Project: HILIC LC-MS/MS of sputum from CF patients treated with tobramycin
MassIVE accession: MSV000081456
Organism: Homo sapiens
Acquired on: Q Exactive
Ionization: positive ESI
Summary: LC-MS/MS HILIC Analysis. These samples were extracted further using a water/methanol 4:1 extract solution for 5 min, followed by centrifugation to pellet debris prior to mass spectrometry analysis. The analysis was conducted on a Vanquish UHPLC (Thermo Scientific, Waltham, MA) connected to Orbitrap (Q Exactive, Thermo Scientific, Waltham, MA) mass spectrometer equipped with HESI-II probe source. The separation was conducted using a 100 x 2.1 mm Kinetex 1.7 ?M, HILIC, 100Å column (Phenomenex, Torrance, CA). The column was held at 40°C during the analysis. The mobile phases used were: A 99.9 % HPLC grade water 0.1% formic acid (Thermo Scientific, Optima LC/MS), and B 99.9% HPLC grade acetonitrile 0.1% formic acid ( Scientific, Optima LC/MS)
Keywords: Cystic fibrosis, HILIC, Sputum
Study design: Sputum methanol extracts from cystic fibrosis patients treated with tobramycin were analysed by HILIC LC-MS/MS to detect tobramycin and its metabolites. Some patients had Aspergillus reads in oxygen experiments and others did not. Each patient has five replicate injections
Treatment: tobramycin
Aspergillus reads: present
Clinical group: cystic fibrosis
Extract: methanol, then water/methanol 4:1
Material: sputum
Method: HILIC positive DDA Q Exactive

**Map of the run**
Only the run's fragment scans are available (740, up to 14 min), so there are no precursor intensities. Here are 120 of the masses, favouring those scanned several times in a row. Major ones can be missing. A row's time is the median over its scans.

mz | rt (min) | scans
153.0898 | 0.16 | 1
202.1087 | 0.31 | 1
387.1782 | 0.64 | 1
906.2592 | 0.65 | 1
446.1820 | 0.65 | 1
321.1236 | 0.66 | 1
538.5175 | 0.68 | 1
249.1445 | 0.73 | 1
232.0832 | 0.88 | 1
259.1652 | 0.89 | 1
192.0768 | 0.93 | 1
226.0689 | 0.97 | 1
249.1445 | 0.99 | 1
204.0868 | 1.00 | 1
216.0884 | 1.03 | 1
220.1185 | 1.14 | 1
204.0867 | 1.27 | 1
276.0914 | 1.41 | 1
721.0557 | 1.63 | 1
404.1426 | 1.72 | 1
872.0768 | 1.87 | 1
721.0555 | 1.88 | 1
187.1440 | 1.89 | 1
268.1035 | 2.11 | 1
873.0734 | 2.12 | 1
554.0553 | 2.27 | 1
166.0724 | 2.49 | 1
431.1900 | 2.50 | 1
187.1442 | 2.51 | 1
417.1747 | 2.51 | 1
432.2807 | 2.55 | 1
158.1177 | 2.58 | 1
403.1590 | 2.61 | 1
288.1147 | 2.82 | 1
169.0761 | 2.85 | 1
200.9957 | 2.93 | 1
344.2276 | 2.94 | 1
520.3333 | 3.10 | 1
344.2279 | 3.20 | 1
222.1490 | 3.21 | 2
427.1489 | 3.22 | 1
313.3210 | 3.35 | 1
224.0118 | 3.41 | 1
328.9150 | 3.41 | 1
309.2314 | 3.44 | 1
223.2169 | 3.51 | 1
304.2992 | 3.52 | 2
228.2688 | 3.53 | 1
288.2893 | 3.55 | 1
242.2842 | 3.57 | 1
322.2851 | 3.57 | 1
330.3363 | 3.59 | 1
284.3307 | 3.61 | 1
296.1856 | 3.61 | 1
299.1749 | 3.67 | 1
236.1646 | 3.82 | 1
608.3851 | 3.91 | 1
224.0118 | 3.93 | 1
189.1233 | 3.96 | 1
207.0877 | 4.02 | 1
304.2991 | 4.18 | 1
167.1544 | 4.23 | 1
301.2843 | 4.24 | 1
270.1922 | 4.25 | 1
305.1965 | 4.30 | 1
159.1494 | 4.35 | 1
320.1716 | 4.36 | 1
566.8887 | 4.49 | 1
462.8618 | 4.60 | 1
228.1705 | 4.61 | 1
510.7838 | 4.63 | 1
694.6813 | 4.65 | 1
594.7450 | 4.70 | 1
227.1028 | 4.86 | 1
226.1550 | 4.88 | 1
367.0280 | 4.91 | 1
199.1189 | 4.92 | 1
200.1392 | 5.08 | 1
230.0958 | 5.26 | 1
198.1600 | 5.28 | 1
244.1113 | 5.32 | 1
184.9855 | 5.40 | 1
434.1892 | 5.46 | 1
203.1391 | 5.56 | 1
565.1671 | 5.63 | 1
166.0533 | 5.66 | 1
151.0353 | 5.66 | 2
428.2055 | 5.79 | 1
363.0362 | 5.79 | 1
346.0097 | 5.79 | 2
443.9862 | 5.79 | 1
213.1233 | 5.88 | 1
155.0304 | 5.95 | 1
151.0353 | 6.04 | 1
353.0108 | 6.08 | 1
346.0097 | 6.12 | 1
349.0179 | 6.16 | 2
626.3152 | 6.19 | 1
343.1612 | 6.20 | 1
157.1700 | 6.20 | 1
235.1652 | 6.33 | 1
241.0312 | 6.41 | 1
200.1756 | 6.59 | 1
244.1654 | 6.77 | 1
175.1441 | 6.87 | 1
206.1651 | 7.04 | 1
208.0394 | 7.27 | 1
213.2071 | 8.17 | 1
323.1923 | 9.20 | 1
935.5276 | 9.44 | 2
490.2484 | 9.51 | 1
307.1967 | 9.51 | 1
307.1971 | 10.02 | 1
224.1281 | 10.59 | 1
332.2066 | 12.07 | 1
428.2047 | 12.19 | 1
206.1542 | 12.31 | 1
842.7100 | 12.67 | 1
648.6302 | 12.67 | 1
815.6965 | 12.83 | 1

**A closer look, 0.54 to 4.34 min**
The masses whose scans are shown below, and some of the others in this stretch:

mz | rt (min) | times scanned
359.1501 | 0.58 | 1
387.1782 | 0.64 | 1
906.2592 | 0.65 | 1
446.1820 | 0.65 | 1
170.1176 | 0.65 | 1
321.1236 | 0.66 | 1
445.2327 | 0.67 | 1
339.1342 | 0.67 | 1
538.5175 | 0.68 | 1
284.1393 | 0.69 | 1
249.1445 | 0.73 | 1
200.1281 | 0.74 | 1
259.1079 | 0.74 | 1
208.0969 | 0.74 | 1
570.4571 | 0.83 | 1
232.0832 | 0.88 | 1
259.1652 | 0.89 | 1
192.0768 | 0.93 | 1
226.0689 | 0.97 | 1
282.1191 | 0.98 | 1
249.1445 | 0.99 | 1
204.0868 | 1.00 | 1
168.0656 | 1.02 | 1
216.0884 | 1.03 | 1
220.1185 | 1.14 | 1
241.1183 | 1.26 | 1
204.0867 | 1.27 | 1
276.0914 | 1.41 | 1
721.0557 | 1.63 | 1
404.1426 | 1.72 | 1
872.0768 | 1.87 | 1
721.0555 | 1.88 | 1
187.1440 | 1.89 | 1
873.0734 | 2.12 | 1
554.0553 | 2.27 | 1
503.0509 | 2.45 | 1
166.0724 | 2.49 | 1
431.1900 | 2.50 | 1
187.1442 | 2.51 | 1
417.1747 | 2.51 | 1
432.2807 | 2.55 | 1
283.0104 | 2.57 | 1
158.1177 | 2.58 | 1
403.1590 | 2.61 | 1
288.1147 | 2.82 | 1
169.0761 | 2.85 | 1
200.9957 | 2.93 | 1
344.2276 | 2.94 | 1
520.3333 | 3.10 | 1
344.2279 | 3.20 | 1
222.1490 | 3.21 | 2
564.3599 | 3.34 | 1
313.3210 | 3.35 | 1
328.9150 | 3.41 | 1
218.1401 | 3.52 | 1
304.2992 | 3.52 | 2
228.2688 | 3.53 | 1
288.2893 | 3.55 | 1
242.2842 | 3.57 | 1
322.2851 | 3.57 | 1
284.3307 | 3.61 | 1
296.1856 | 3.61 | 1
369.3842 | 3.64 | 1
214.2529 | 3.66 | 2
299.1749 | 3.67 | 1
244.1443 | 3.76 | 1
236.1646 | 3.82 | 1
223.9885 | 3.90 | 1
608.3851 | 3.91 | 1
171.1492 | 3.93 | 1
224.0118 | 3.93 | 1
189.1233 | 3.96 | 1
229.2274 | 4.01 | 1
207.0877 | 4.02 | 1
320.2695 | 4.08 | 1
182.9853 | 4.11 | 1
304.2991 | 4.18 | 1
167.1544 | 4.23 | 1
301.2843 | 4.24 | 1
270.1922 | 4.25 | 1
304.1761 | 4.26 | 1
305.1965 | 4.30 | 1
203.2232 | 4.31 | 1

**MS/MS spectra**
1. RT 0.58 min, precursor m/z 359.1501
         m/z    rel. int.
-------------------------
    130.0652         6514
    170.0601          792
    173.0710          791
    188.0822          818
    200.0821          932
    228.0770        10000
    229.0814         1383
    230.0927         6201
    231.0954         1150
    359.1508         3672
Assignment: C21H19N4O2+; most likely C21H18N4O2 as [M+H]+. No structure assigned. (p = 0.99). Class: Diazanaphthalenes.
Assigned peaks: 130.0652: C9H8N+ | 170.0601: C11H8NO+ | 173.0710: C10H9N2O+ | 188.0822: C10H10N3O+ | 200.0821: C11H10N3O+ | 228.0770: C12H10N3O2+ | 230.0927: C12H12N3O2+ | 359.1508: C21H19N4O2+ (precursor)

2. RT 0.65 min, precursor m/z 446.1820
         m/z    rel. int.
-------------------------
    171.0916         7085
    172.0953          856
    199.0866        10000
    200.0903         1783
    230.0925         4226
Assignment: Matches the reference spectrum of Fumiquinazoline a. Formula C24H23N5O4, ion [M+H]+, structure CC1NC2N(C1=O)c1ccccc1C2(O)CC1C(=O)NC(C)c2nc3ccccc3c(=O)n21. Regioisomers cannot be ruled out by MS2. Compound class: Organoheterocyclic compounds > Diazanaphthalenes.
Assigned peaks: 171.0916: C11H11N2+ | 199.0866: C12H11N2O+ | 230.0925: C12H12N3O2+ from *C1C(=O)NC(C)c2nc3ccccc3c(=O)n21

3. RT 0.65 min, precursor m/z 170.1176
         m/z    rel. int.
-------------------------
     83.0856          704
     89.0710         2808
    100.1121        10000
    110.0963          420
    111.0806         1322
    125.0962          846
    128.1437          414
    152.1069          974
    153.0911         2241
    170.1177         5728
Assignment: Composition C9H16NO2+; not identified further. (p = 1.00).
Assigned peaks: 83.0856: C6H11+ loss of C3H5NO2 | 100.1121: C6H14N+ loss of C3H2O2 | 110.0963: C7H12N+ loss of C2H4O2 | 111.0806: C7H11O+ loss of C2H5NO | 125.0962: C8H13O+ loss of CH3NO | 152.1069: C9H14NO+ loss of H2O | 153.0911: C9H13O2+ loss of NH3 | 170.1177: C9H16NO2+ (precursor)

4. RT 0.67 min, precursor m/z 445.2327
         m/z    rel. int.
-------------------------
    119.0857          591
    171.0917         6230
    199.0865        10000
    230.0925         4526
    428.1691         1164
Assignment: Composition C24H33N2O6+; not identified further. Another ion of the same compound would help confirm this. (p = 0.93).
Assigned peaks: 119.0857: C9H11+ | 171.0917: C11H11N2+ | 199.0865: C12H11N2O+

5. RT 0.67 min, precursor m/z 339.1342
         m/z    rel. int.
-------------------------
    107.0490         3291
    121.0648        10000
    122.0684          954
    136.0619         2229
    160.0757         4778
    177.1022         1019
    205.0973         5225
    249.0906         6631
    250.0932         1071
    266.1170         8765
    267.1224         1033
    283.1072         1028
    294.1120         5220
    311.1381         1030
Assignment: C19H19N2O4+; most likely C19H18N2O4 as [M+H]+. No structure assigned. (p = 0.91).
Ranked candidates for C19H18N2O4 [M+H]+: COc1ccc(C=C(NC=O)C(=Cc2ccc(O)cc2)NC=O)cc1, p=0.46 | COc1ccc2cc1Oc1ccc(cc1)CC1NC(=O)C(C2)NC1=O, p=0.06 | not listed, p=0.48
Assigned peaks: 107.0490: C7H7O+ | 121.0648: C8H9O+ | 160.0757: C10H10NO+ | 177.1022: C10H13N2O+ | 205.0973: C11H13N2O2+ | 249.0906: C17H13O2+ loss of C2H6N2O2 | 266.1170: C17H16NO2+ loss of C2H3NO2 | 283.1072: C16H15N2O3+ loss of C3H4O | 294.1120: C18H16NO3+ loss of CH3NO | 311.1381: C18H19N2O3+ loss of CO

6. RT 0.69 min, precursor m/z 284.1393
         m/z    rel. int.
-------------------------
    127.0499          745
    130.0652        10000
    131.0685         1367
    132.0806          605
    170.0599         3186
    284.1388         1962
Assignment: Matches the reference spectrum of cyclo(L-Trp-L-Pro). Formula C16H17N3O2, ion [M+H]+, structure O=C1NC(Cc2c[nH]c3ccccc23)C(=O)N2CCCC12. Regioisomers cannot be ruled out by MS2.
Assigned peaks: 130.0652: C9H8N+ indolylmethyl (quinolinium) | 132.0806: C9H10N+ from *Cc1c[nH]c2ccccc12 | 170.0599: C11H8NO+ | 284.1388: C16H18N3O2+ (precursor)

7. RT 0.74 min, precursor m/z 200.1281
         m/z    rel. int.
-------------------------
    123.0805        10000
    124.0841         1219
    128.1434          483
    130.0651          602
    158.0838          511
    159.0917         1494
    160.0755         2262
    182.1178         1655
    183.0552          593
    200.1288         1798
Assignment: Composition C10H18NO3+; not identified further. (p = 1.00).
Assigned peaks: 123.0805: C8H11O+ loss of C2H7NO2 | 182.1178: C10H16NO2+ loss of H2O | 200.1288: C10H18NO3+ (precursor)

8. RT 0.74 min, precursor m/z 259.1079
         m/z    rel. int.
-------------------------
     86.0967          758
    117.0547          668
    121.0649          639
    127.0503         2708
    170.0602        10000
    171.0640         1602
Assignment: Ion formula probably C14H15N2O3+. (p = 0.86).
Ranked candidates for C14H14N2O3 [M+H]+: CC(NC(=O)C=Cc1c[nH]c2ccccc12)C(=O)O (in silico), p=0.12 | CC(NC(=O)C=Cc1cc2ccccc2[nH]1)C(=O)O (in silico), p=0.06 | not listed, p=0.82
Assigned peaks: 117.0547: C5H9O3+ | 121.0649: C8H9O+ | 127.0503: C5H7N2O2+ | 170.0602: C11H8NO+ loss of C3H7NO2

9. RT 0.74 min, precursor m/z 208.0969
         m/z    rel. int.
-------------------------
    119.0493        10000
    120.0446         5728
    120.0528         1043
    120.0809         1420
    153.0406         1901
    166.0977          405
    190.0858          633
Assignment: C11H14NO3+; most likely C11H13NO3 as [M+H]+. No structure assigned. (p = 0.94).
Assigned peaks: 119.0493: C8H7O+ loss of C3H7NO2 | 120.0446: C7H6NO+ loss of C4H8O2 | 120.0809: C8H10N+ loss of C3H4O3 | 190.0858: C11H12NO2+ loss of H2O

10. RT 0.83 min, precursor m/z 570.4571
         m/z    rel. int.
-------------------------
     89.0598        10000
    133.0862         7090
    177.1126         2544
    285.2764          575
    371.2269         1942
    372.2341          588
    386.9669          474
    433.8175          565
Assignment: C29H64NO9+; most likely C29H60O9 as [M+NH4]+. No structure assigned. (p = 0.95). Class: Organooxygen compounds.
Ranked candidates for C29H60O9 [M+NH4]+: CCCCCCCCCCCC(C)OCCOCCOCCOCCOCCOCCOCCOCCO, p=0.26 | CCCCCCCCCCCCCOCCOCCOCCOCCOCCOCCOCCOCCO, p=0.14 | CCCCCCCCCCC(CC)OCCOCCOCCOCCOCCOCCOCCOCCO (in silico), p=0.04 | CCCCCCC(CCCCCC)OCCOCCOCCOCCOCCOCCOCCOCCO (in silico), p=0.03 | not listed, p=0.53
Assigned peaks: 89.0598: C4H9O2+ | 133.0862: C6H13O3+ | 177.1126: C8H17O4+ | 371.2269: C16H35O9+

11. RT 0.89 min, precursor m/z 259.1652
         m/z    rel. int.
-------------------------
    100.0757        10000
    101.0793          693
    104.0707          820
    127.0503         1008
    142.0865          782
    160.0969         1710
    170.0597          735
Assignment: C12H23N2O4+; most likely C12H22N2O4 as [M+H]+. No structure assigned. (p = 0.90).
Assigned peaks: 100.0757: C5H10NO+ | 104.0707: C4H10NO2+ | 127.0503: C5H7N2O2+ | 142.0865: C7H12NO2+ | 160.0969: C7H14NO3+ loss of C5H9NO

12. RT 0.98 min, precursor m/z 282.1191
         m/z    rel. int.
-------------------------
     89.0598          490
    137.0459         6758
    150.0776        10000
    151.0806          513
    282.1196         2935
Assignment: Ion formula probably C11H16N5O4+. (p = 0.77).
Assigned peaks: 89.0598: C4H9O2+ | 137.0459: C5H5N4O+ | 150.0776: C6H8N5+ | 282.1196: C11H16N5O4+ (precursor)

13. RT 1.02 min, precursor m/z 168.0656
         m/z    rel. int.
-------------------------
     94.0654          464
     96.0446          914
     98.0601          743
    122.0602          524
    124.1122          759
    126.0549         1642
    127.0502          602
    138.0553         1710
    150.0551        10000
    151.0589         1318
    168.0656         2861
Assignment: Composition C8H10NO3+; not identified further. Possibly formed in the source. (p = 1.00).
Assigned peaks: 94.0654: C6H8N+ loss of C2H2O3 | 96.0446: C5H6NO+ loss of C3H4O2 | 98.0601: C5H8NO+ loss of C3H2O2 | 122.0602: C7H8NO+ loss of CH2O2 | 126.0549: C6H8NO2+ loss of C2H2O | 138.0553: C7H8NO2+ loss of CH2O | 150.0551: C8H8NO2+ loss of H2O | 168.0656: C8H10NO3+ (precursor)

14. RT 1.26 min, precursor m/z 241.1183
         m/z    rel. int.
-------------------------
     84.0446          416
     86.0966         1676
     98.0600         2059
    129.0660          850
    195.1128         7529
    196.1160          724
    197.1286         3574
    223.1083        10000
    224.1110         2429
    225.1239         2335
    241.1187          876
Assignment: C11H17N2O4+; most likely C11H16N2O4 as [M+H]+. No structure assigned. (p = 0.94).
Assigned peaks: 84.0446: C4H6NO+ | 86.0966: C5H12N+ | 98.0600: C5H8NO+ | 129.0660: C5H9N2O2+ | 195.1128: C10H15N2O2+ loss of CH2O2 | 197.1286: C10H17N2O2+ loss of CO2 | 223.1083: C11H15N2O3+ loss of H2O | 241.1187: C11H17N2O4+ (precursor)

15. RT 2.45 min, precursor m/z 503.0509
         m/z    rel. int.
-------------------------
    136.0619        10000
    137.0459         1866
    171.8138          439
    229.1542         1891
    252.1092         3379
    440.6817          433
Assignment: By mass alone: 137.0459 C5H5N4O+, 136.0619 C5H6N5+. No formula scored well. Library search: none.

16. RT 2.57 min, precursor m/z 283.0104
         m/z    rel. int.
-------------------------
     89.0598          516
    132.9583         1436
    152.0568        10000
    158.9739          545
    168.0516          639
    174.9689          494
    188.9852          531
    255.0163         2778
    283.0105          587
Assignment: Losses from the precursor: CO to 255.0163. By mass alone: 89.0598 C4H9O2+. No formula scored well. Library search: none.

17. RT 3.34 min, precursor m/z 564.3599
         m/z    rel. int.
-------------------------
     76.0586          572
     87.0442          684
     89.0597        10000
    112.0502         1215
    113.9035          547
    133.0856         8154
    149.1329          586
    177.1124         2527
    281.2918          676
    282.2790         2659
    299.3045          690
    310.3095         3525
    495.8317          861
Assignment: Composition C24H54NO13+; not identified further. (p = 1.00).
Assigned peaks: 87.0442: C4H7O2+ | 89.0597: C4H9O2+ | 133.0856: C6H13O3+ | 149.1329: C11H17+ | 177.1124: C8H17O4+ | 282.2790: C18H36NO+ | 310.3095: C20H40NO+

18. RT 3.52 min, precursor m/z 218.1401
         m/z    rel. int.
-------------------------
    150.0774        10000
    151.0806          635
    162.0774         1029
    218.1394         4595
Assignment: C11H16N5+; most likely C11H15N5 as [M+H]+. No structure assigned. (p = 0.96).
Ranked candidates for C11H15N5 [M+H]+: 9-methyl-N-(3-methylbut-2-enyl)purin-6-amine, CC(C)=CCNc1ncnc2c1ncn2C, p=0.26 | N-methyl-N-(3-methylbut-2-enyl)-7H-purin-6-amine, CC(C)=CCN(C)c1ncnc2nc[nH]c12, p=0.11 | CC(C)=CCNc1ncnc2c1cnn2C, p=0.08 | 7-methyl-N-(3-methylbut-2-enyl)purin-6-amine, CC(C)=CCNc1ncnc2ncn(C)c12, p=0.07 | not listed, p=0.48
Assigned peaks: 150.0774: C6H8N5+ loss of C5H8 | 162.0774: C7H8N5+ loss of C4H8 | 218.1394: C11H16N5+ (precursor)

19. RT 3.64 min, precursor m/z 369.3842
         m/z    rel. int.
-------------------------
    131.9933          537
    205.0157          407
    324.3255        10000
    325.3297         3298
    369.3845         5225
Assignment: C23H49N2O+; most likely C23H48N2O as [M+H]+. No structure assigned. (p = 0.95).
Ranked candidates for C23H48N2O [M+H]+: Stearamidopropyl dimethylamine, CCCCCCCCCCCCCCCCCC(=O)NCCCN(C)C, p=0.42 | N-[3-(dimethylamino)propyl]-16-methylheptadecanamide, CC(C)CCCCCCCCCCCCCCC(=O)NCCCN(C)C, p=0.09 | N-[1-(dimethylamino)propan-2-yl]octadecanamide, CCCCCCCCCCCCCCCCCC(=O)NC(C)CN(C)C, p=0.05 | not listed, p=0.44
Assigned peaks: 324.3255: C21H42NO+ loss of C2H7N | 369.3845: C23H49N2O+ (precursor)

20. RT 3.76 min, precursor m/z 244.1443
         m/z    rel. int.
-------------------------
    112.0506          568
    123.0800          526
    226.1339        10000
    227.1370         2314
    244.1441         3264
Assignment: Ion formula probably C14H18N3O+. (p = 0.73).
Assigned peaks: 112.0506: C4H6N3O+ | 123.0800: C8H11O+ | 226.1339: C14H16N3+ loss of H2O | 244.1441: C14H18N3O+ (precursor)

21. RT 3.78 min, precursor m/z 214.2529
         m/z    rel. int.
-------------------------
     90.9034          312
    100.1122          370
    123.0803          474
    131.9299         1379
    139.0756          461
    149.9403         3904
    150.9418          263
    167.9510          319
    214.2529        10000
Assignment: Ion formula probably C14H32N+.

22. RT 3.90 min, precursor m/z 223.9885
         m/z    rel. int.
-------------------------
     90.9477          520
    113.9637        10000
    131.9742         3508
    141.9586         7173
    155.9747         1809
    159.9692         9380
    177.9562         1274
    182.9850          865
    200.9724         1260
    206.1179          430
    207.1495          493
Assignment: Reads as inorganic or metal-containing ion. (p = 0.80)

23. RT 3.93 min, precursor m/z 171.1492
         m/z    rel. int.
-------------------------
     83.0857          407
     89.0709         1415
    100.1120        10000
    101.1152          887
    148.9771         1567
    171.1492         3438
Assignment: C9H19N2O+; most likely C9H18N2O as [M+H]+. No structure assigned. (p = 0.87).
Ranked candidates for C9H18N2O [M+H]+: 2-amino-N-cyclohexylpropanamide, CC(N)C(=O)NC1CCCCC1, p=0.12 | 1-Cyclohexyl-3-ethylurea, CCNC(=O)NC1CCCCC1, p=0.11 | not listed, p=0.77
Assigned peaks: 83.0857: C6H11+ loss of C3H8N2O | 89.0709: C3H9N2O+ loss of C6H10 | 100.1120: C6H14N+ loss of C3H5NO | 171.1492: C9H19N2O+ (precursor)

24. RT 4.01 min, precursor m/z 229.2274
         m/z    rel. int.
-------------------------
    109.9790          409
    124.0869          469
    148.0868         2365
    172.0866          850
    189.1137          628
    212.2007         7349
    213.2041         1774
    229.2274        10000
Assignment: C13H29N2O+; most likely C13H28N2O as [M+H]+. No structure assigned. (p = 0.92).
Ranked candidates for C13H28N2O [M+H]+: N-(3-aminopropyl)decanamide, CCCCCCCCCC(=O)NCCCN, p=0.12 | N-(2-aminoethyl)undecanamide, CCCCCCCCCCC(=O)NCCN, p=0.06 | CCCCCCCNC(=O)CCCCCN (in silico), p=0.03 | not listed, p=0.79
Assigned peaks: 212.2007: C13H26NO+ loss of NH3 | 229.2274: C13H29N2O+ (precursor)

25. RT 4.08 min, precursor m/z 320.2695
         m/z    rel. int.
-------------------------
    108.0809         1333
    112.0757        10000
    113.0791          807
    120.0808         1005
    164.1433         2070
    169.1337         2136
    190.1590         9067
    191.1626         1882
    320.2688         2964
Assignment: Formula C19H33N3O ([M+H]+), rings plus double bonds: 5. No structure assigned.
Assigned peaks: 108.0809: C7H10N+ | 112.0757: C6H10NO+ | 120.0808: C8H10N+ | 164.1433: C11H18N+ | 169.1337: C9H17N2O+ | 190.1590: C13H20N+ | 320.2688: C19H34N3O+ (precursor)

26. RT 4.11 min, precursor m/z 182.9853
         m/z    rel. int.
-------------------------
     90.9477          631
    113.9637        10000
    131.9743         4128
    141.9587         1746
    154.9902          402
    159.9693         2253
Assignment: Reads as inorganic or metal-containing ion. (p = 0.80)

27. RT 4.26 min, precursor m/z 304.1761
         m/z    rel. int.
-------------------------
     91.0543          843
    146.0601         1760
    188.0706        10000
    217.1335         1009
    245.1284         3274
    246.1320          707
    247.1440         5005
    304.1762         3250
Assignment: By mass alone: 91.0543 C7H7+. No formula scored well. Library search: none.

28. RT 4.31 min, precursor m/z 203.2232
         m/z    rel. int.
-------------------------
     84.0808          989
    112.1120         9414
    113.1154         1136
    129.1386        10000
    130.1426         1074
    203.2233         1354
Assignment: [M+H]+ of C10H26N4: Spermine, NCCCNCCCCNCCCN, or an isomer much like it. Much of the strong signal is not assigned to this ion.

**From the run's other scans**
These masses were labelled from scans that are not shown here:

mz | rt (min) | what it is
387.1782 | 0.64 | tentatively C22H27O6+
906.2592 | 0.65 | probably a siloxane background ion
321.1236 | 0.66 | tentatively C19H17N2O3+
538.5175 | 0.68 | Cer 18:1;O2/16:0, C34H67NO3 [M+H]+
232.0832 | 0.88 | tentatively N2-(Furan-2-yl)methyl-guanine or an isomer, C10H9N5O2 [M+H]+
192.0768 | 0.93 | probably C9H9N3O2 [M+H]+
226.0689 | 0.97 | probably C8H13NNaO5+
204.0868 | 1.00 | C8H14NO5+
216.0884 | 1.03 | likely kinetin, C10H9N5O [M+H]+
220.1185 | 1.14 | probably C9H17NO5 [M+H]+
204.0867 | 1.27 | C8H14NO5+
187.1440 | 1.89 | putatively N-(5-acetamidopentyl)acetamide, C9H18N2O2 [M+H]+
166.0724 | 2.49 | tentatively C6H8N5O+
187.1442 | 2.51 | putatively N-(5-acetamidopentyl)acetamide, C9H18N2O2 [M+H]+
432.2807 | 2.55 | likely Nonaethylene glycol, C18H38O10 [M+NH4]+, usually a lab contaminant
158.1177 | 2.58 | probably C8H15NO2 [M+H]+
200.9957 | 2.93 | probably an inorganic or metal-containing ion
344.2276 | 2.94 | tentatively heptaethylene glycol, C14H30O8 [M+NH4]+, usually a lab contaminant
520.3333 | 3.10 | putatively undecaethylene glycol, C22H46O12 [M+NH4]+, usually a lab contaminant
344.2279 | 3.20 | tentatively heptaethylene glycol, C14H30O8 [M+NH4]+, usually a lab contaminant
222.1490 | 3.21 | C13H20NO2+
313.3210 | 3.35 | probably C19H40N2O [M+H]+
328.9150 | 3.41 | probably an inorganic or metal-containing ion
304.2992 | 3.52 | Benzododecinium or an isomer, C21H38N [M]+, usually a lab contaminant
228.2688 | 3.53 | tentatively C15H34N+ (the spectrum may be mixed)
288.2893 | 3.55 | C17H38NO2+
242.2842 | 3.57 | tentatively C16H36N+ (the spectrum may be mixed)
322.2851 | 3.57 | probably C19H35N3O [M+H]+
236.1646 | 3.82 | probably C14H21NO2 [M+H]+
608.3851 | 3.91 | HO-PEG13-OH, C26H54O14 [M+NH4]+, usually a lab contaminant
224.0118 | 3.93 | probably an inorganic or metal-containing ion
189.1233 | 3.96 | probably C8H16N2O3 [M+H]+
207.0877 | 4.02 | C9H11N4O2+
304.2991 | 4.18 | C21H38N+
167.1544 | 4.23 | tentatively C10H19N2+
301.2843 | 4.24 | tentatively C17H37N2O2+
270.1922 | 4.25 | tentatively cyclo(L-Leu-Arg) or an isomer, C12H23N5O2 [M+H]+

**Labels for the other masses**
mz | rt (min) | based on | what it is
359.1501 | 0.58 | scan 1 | probably C21H18N4O2 [M+H]+
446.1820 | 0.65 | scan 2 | putatively Fumiquinazoline a, C24H23N5O4 [M+H]+
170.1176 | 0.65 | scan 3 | C9H16NO2+
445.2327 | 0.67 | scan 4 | probably C24H33N2O6+
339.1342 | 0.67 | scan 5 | probably C19H18N2O4 [M+H]+
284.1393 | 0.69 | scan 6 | putatively cyclo(L-Trp-L-Pro), C16H17N3O2 [M+H]+
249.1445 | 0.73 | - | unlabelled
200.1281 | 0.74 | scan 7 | C10H18NO3+
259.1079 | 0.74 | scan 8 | tentatively C14H15N2O3+
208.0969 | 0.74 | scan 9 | probably C11H13NO3 [M+H]+
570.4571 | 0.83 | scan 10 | probably C29H60O9 [M+NH4]+
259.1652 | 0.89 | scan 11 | probably C12H22N2O4 [M+H]+
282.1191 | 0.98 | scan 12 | tentatively C11H16N5O4+
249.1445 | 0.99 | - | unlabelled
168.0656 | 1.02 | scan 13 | C8H10NO3+
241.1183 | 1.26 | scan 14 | probably C11H16N2O4 [M+H]+
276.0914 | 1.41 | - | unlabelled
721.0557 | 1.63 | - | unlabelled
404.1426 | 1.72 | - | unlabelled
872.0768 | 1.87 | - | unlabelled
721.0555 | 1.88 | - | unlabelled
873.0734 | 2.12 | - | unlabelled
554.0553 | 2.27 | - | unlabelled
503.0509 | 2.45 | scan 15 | unlabelled
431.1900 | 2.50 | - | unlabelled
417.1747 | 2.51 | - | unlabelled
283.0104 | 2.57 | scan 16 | unlabelled
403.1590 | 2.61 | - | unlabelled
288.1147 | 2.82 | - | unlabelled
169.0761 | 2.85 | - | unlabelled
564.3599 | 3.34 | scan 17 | C24H54NO13+
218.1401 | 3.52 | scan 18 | probably C11H15N5 [M+H]+
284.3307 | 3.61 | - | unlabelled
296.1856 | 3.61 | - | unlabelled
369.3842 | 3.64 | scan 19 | probably C23H48N2O [M+H]+
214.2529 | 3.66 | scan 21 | tentatively C14H32N+
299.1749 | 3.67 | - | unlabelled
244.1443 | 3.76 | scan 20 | tentatively C14H18N3O+
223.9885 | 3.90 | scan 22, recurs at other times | probably an inorganic or metal-containing ion (perhaps background, or a peak's tail)
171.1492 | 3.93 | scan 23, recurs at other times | probably C9H18N2O [M+H]+ (perhaps background, or a peak's tail)
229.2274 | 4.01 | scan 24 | probably C13H28N2O [M+H]+
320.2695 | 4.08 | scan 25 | probably C19H33N3O [M+H]+
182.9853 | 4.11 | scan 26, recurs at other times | probably an inorganic or metal-containing ion (perhaps background, or a peak's tail)
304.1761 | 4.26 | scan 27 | unlabelled
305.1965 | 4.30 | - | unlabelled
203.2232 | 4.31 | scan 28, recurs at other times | likely Spermine or an isomer, C10H26N4 [M+H]+ (the spectrum may be mixed) (perhaps background, or a peak's tail)